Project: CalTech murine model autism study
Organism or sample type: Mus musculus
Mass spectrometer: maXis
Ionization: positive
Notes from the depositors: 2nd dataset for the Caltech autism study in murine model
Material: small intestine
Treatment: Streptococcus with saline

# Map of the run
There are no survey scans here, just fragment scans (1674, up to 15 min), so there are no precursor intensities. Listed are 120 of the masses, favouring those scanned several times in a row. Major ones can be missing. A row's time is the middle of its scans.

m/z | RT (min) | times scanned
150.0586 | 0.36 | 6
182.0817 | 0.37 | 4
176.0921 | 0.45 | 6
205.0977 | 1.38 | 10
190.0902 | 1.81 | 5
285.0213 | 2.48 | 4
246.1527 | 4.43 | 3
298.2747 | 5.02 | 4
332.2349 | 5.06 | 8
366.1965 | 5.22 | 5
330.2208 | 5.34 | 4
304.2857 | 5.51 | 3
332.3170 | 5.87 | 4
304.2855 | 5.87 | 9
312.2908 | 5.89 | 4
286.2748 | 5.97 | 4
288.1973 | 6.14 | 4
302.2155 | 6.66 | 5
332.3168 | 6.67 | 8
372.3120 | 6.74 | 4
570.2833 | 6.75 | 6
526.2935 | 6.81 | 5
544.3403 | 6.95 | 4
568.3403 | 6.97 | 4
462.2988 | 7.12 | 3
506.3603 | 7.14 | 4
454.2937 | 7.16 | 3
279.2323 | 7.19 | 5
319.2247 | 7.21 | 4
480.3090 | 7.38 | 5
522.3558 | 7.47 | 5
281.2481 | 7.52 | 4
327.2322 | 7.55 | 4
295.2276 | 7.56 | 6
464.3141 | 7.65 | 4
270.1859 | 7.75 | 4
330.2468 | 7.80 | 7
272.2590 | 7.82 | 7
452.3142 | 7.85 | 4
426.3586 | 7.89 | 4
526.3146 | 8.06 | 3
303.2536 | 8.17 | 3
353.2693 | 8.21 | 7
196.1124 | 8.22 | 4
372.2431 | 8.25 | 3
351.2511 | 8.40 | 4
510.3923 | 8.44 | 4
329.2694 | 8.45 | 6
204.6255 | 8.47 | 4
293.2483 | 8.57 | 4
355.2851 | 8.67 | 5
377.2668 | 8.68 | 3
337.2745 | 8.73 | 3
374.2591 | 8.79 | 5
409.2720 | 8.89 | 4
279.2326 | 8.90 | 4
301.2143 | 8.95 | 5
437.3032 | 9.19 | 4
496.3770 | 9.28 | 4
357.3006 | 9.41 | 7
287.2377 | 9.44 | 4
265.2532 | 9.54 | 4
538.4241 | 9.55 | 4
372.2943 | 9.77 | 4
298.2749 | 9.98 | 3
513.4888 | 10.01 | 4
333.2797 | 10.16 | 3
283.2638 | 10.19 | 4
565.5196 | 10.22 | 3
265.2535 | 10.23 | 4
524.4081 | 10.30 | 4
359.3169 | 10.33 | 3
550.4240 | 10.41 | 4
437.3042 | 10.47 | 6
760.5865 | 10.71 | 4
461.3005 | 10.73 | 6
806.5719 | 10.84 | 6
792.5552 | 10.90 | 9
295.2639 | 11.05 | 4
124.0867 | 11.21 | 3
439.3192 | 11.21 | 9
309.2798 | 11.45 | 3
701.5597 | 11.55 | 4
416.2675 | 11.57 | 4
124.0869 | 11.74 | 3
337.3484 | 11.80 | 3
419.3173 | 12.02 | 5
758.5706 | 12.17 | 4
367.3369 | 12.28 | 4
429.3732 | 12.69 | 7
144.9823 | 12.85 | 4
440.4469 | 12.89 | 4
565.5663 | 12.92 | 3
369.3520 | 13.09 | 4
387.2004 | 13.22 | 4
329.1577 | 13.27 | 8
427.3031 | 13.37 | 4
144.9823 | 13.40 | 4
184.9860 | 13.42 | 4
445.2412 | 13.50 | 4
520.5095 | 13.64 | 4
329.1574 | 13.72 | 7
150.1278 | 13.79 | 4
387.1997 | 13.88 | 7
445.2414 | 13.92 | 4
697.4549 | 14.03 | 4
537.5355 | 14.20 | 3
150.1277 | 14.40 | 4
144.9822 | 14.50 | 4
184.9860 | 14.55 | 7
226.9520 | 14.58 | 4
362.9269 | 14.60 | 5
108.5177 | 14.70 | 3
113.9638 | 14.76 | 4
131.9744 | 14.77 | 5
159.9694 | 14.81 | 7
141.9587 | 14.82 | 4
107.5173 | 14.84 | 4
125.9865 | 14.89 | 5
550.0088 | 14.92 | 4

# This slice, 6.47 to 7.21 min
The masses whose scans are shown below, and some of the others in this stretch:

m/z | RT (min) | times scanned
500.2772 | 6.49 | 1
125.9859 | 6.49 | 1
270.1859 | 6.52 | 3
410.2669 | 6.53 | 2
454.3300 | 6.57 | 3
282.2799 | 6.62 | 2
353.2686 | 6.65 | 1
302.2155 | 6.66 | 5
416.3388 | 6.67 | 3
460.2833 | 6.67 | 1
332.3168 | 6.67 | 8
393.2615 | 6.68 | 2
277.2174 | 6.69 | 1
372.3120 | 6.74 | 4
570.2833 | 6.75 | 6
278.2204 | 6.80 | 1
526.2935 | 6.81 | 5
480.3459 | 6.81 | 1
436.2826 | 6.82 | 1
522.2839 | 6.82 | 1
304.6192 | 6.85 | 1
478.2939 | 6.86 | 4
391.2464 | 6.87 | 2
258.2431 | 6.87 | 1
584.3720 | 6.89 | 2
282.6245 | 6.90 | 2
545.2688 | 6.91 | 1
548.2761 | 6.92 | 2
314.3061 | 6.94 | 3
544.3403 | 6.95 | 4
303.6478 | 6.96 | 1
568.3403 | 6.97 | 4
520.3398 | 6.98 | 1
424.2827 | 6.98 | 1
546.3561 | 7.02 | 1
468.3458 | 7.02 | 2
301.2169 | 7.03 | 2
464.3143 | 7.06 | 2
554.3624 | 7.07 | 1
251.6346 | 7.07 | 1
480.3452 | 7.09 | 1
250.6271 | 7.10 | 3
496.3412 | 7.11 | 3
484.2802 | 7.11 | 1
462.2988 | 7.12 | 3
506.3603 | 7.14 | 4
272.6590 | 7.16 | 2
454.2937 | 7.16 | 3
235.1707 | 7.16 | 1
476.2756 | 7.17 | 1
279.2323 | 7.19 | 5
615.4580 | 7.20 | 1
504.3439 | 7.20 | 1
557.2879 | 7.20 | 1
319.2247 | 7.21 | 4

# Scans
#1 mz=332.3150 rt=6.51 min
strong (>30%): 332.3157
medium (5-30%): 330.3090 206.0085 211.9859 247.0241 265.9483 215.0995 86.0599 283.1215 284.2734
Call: Best ion formula, uncertain: C19H42NO3+. This scan alone may not settle the call.

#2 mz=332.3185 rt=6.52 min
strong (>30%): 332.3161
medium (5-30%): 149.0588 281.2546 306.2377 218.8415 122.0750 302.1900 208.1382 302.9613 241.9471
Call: No formula scored well. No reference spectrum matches.

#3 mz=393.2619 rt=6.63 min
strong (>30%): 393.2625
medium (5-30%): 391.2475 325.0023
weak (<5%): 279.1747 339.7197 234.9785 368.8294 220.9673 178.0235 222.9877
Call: Best ion formula, uncertain: C21H38NaO5+. Another ion of the same compound would help confirm this.

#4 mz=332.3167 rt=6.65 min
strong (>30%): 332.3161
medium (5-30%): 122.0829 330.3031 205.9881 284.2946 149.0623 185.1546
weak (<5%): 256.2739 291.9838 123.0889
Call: Best ion formula, uncertain: C19H42NO3+. This scan alone may not settle the call.

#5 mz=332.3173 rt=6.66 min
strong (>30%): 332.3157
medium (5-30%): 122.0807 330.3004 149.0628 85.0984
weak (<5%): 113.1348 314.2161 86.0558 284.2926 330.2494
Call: Best ion formula, uncertain: C19H42NO3+. This scan alone may not settle the call.

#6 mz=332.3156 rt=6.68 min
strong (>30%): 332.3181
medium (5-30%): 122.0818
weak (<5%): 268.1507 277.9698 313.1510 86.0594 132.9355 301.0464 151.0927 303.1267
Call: By mass alone: 122.0818 C4H12NO3+, 86.0594 C4H8NO+. No formula scored well. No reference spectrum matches.

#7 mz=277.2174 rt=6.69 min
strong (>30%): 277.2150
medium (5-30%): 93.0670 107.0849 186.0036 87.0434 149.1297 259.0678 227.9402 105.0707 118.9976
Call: Best ion formula, uncertain: C18H29O2+. This scan alone may not settle the call.

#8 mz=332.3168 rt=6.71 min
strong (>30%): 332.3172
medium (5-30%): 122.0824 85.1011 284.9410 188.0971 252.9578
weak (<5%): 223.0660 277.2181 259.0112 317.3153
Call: Best ion formula, uncertain: C19H42NO3+. This scan alone may not settle the call.

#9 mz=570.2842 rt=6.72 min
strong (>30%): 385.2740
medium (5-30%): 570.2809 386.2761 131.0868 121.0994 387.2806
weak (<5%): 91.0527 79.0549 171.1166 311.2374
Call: Tentatively the lipid LPS 22:6 (C28H44NO9P, [M+H]+).
Annotated peaks: 385.2740 = C25H37O3+; 570.2809 = precursor

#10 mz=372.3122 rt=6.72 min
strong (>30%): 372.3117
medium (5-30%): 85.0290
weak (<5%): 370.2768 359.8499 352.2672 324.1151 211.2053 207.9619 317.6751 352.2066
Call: Ion formula C21H42NO4+; adduct and structure open.

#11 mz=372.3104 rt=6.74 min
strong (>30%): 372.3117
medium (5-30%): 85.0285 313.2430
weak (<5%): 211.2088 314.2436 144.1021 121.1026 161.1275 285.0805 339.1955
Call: Ion formula C21H42NO4+; adduct and structure open.

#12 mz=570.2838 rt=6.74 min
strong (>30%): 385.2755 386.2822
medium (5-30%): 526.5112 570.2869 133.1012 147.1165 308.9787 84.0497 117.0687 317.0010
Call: Tentatively the lipid LPS 22:6 (C28H44NO9P, [M+H]+).
Annotated peaks: 133.1012 = C10H13+; 147.1165 = C11H15+; 385.2755 = C25H37O3+; 386.2822 = C21H41NO3P+; 570.2869 = precursor

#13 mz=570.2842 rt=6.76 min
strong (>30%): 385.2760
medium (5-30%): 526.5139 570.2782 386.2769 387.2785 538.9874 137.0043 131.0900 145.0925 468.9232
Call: Best ion formula, uncertain: C28H45NO9P+.

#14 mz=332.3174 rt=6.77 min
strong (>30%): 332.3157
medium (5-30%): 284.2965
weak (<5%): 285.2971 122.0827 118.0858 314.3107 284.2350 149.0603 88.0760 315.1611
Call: Best ion formula, uncertain: C19H42NO3+. This scan alone may not settle the call.

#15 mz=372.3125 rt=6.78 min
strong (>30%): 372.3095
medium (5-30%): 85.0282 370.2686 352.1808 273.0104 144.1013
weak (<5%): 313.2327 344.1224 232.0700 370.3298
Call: Best ion formula, uncertain: C21H42NO4+.

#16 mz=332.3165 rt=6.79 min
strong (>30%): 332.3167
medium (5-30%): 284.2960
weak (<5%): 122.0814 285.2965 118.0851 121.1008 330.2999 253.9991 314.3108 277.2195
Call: Likely formula C19H41NO3 ([M+H]+, ion C19H42NO3+).
Annotated peaks: 121.1008 = C9H13+; 122.0814 = C4H12NO3+; 284.2960 = C18H38NO+ (loss of CH4O2); 332.3167 = precursor
Chance of each structure for C19H41NO3 [M+H]+: 0.20 CCCCCCCCCCCCCCC[N+]([O-])(CCO)CCO (in silico); 0.80 something else

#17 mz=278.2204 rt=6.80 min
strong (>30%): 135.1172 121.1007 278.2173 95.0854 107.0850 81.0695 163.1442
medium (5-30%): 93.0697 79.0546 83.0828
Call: By mass alone: 163.1442 C7H19N2O2+, 121.1007 C9H13+, 107.0850 C8H11+, 95.0854 C7H11+, 81.0695 C6H9+. No formula scored well. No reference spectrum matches.

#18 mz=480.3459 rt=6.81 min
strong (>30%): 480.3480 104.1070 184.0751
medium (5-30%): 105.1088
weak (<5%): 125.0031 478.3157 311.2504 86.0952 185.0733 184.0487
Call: By mass alone: 104.1070 C5H14NO+. Possible markers: 104.1070 (choline). No formula scored well. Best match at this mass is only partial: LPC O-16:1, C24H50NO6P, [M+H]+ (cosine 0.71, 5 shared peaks).

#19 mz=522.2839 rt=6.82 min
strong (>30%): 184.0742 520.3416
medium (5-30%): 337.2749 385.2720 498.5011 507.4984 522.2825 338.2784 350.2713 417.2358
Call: Tentatively the lipid LPS 18:2 (C24H44NO9P, [M+H]+). This scan alone may not settle the call.
Annotated peaks: 184.0742 = C5H15NO4P+; 337.2749 = C21H37O3+; 385.2720 = C18H42O6P+; 522.2825 = precursor

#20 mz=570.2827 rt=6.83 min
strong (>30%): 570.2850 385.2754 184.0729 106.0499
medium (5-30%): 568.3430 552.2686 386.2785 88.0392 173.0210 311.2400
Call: Tentatively the lipid LPS 22:6 (C28H44NO9P, [M+H]+).
Annotated peaks: 88.0392 = C3H6NO2+; 106.0499 = C3H8NO3+; 173.0210 = C3H10O6P+; 184.0729 = C5H15NO4P+; 385.2754 = C25H37O3+; 570.2850 = precursor

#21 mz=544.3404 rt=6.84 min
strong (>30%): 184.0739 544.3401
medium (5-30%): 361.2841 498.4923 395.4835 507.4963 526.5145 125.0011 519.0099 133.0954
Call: Likely formula C28H50NO7P ([M+H]+, ion C28H51NO7P+). Likely class: Glycerophospholipids.
Annotated peaks: 184.0739 = C5H15NO4P+

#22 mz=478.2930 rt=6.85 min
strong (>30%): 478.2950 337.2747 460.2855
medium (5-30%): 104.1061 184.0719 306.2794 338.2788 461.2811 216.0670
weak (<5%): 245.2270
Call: Ion formula C23H45NO7P+; adduct and structure open. This scan alone may not settle the call.
Annotated peaks: 104.1061 = C5H14NO+; 245.2270 = C18H29+; 306.2794 = C20H36NO+; 337.2747 = C21H37O3+; 478.2950 = precursor

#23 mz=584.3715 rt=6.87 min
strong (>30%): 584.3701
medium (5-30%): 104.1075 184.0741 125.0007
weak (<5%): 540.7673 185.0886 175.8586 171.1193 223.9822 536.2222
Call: Level 3: LPC 23:5 | C31H54NO7P | [M+H]+.
Annotated peaks: 104.1075 = C5H14NO+; 125.0007 = C2H6O4P+; 184.0741 = C5H15NO4P+; 584.3701 = precursor

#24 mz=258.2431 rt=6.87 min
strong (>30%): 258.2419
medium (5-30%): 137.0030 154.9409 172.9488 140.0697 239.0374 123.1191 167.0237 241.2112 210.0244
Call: Best ion formula, uncertain: C15H32NO2+.

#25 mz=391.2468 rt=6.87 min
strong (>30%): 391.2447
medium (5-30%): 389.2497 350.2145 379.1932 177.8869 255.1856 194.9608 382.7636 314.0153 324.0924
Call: Best ion formula, uncertain: C21H36NaO5+. Another ion of the same compound would help confirm this.

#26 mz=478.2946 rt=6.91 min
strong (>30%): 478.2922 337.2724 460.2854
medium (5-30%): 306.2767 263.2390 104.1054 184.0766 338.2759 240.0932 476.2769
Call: Best ion formula, uncertain: C23H45NO7P+.

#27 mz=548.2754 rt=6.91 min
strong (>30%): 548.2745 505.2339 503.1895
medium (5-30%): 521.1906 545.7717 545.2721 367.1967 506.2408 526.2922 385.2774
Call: Probably LPE 22:6, C27H44NO7P, as [M+Na]+.

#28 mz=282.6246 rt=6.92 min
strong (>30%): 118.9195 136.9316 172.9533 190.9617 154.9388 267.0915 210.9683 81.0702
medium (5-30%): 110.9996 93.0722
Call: By mass alone: 81.0702 C6H9+. No formula scored well. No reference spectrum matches.

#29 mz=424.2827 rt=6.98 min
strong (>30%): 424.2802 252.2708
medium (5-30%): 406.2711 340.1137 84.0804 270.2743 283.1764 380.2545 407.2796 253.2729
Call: Best ion formula, uncertain: C20H43NO6P+. This scan alone may not settle the call.

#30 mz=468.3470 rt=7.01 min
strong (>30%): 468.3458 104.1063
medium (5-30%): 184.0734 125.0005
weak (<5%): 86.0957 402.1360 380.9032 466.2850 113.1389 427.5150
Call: Tentatively the lipid LPC O-15:0 (C23H50NO6P, [M+H]+).
Annotated peaks: 86.0957 = C5H12N+; 104.1063 = C5H14NO+; 125.0005 = C2H6O4P+; 184.0734 = C5H15NO4P+

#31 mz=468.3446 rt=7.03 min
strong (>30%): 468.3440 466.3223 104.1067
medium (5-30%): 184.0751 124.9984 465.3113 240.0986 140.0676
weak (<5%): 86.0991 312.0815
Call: Best ion formula, uncertain: C23H51NO6P+.

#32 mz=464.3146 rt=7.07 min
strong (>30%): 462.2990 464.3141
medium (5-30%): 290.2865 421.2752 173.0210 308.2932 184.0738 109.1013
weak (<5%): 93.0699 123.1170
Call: Best ion formula, uncertain: C23H47NO6P+.

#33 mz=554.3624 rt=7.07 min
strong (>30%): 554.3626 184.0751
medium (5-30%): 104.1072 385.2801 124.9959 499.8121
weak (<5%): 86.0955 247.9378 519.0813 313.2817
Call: Tentatively the lipid LPC 22:4 (C30H54NO7P, [M+H-H2O]+).

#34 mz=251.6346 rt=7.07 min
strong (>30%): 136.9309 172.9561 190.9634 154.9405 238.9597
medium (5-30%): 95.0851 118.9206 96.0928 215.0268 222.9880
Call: Reads as inorganic or metal-containing ion.

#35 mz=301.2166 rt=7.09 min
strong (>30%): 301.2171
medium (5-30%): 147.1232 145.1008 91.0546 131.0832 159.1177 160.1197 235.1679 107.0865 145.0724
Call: Ion formula C20H29O2+; adduct and structure open.

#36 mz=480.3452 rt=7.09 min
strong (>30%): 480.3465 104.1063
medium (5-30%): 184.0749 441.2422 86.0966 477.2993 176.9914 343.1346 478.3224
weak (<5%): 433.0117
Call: Probably LPC O-16:1, C24H50NO6P, as [M+H]+.

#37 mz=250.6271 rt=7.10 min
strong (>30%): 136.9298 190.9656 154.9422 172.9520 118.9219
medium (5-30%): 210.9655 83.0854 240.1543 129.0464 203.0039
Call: Reads as inorganic or metal-containing ion.

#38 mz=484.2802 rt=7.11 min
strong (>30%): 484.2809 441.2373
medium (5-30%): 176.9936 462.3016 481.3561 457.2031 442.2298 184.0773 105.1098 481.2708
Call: Best ion formula, uncertain: C23H44NNaO6P+. Another ion of the same compound would help confirm this.

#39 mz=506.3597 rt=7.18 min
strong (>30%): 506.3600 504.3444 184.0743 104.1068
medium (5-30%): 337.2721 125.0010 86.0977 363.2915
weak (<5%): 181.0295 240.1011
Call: Ion formula C26H53NO6P+; adduct and structure open.

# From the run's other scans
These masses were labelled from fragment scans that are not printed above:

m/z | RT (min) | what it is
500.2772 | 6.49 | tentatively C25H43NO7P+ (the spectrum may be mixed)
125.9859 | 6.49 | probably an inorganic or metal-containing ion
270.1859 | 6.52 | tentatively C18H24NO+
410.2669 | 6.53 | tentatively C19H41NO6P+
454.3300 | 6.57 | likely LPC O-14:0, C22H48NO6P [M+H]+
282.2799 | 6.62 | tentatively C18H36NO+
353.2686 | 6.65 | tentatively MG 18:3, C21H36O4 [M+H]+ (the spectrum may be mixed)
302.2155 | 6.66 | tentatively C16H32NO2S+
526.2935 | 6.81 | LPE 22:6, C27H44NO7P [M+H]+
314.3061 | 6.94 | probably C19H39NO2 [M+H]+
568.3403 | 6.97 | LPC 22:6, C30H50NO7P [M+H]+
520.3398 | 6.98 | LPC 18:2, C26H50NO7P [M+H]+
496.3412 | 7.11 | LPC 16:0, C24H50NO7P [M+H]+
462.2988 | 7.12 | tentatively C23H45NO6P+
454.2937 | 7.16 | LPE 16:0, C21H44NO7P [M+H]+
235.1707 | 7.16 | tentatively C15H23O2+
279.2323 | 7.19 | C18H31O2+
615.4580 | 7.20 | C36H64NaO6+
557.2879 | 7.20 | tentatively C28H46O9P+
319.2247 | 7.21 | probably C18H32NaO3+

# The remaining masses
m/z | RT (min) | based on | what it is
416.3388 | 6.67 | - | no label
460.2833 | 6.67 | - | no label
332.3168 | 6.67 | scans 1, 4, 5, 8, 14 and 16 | probably C19H41NO3 [M+H]+
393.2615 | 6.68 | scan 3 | tentatively C21H38NaO5+
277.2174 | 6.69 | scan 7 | tentatively C18H29O2+
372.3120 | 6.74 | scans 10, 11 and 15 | probably C21H42NO4+
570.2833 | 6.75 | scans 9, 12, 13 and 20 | tentatively LPS 22:6, C28H44NO9P [M+H]+
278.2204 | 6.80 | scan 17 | no label
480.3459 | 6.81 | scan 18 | no label
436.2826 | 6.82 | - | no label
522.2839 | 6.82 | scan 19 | tentatively LPS 18:2, C24H44NO9P [M+H]+
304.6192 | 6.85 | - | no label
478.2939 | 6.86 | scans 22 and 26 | probably C23H45NO7P+
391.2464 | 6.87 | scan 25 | tentatively C21H36NaO5+
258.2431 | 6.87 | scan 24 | tentatively C15H32NO2+
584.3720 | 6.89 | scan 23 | LPC 23:5, C31H54NO7P [M+H]+
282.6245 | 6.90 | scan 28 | no label
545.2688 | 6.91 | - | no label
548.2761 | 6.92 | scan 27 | likely LPE 22:6, C27H44NO7P [M+Na]+
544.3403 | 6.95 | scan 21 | probably C28H50NO7P [M+H]+
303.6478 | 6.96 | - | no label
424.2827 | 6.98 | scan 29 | tentatively C20H43NO6P+
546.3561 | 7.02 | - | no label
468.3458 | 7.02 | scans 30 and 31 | tentatively LPC O-15:0, C23H50NO6P [M+H]+
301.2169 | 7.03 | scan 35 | probably C20H29O2+
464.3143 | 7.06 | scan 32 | tentatively C23H47NO6P+
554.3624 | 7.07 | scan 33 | tentatively LPC 22:4, C30H54NO7P [M+H-H2O]+
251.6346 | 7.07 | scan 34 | probably an inorganic or metal-containing ion
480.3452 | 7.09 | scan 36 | likely LPC O-16:1, C24H50NO6P [M+H]+
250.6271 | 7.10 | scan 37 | probably an inorganic or metal-containing ion
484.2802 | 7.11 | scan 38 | tentatively C23H44NNaO6P+
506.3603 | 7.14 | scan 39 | probably C26H53NO6P+
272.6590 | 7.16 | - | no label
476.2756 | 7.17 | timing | probably [M+Na]+ of the molecule that gives 454.2937 (LPE 16:0)
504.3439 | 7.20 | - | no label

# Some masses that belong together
- At 7.16 min, 2 masses probably come from one molecule, LPE 16:0 (C21H44NO7P): 454.2937 [M+H]+ and 476.2756 [M+Na]+.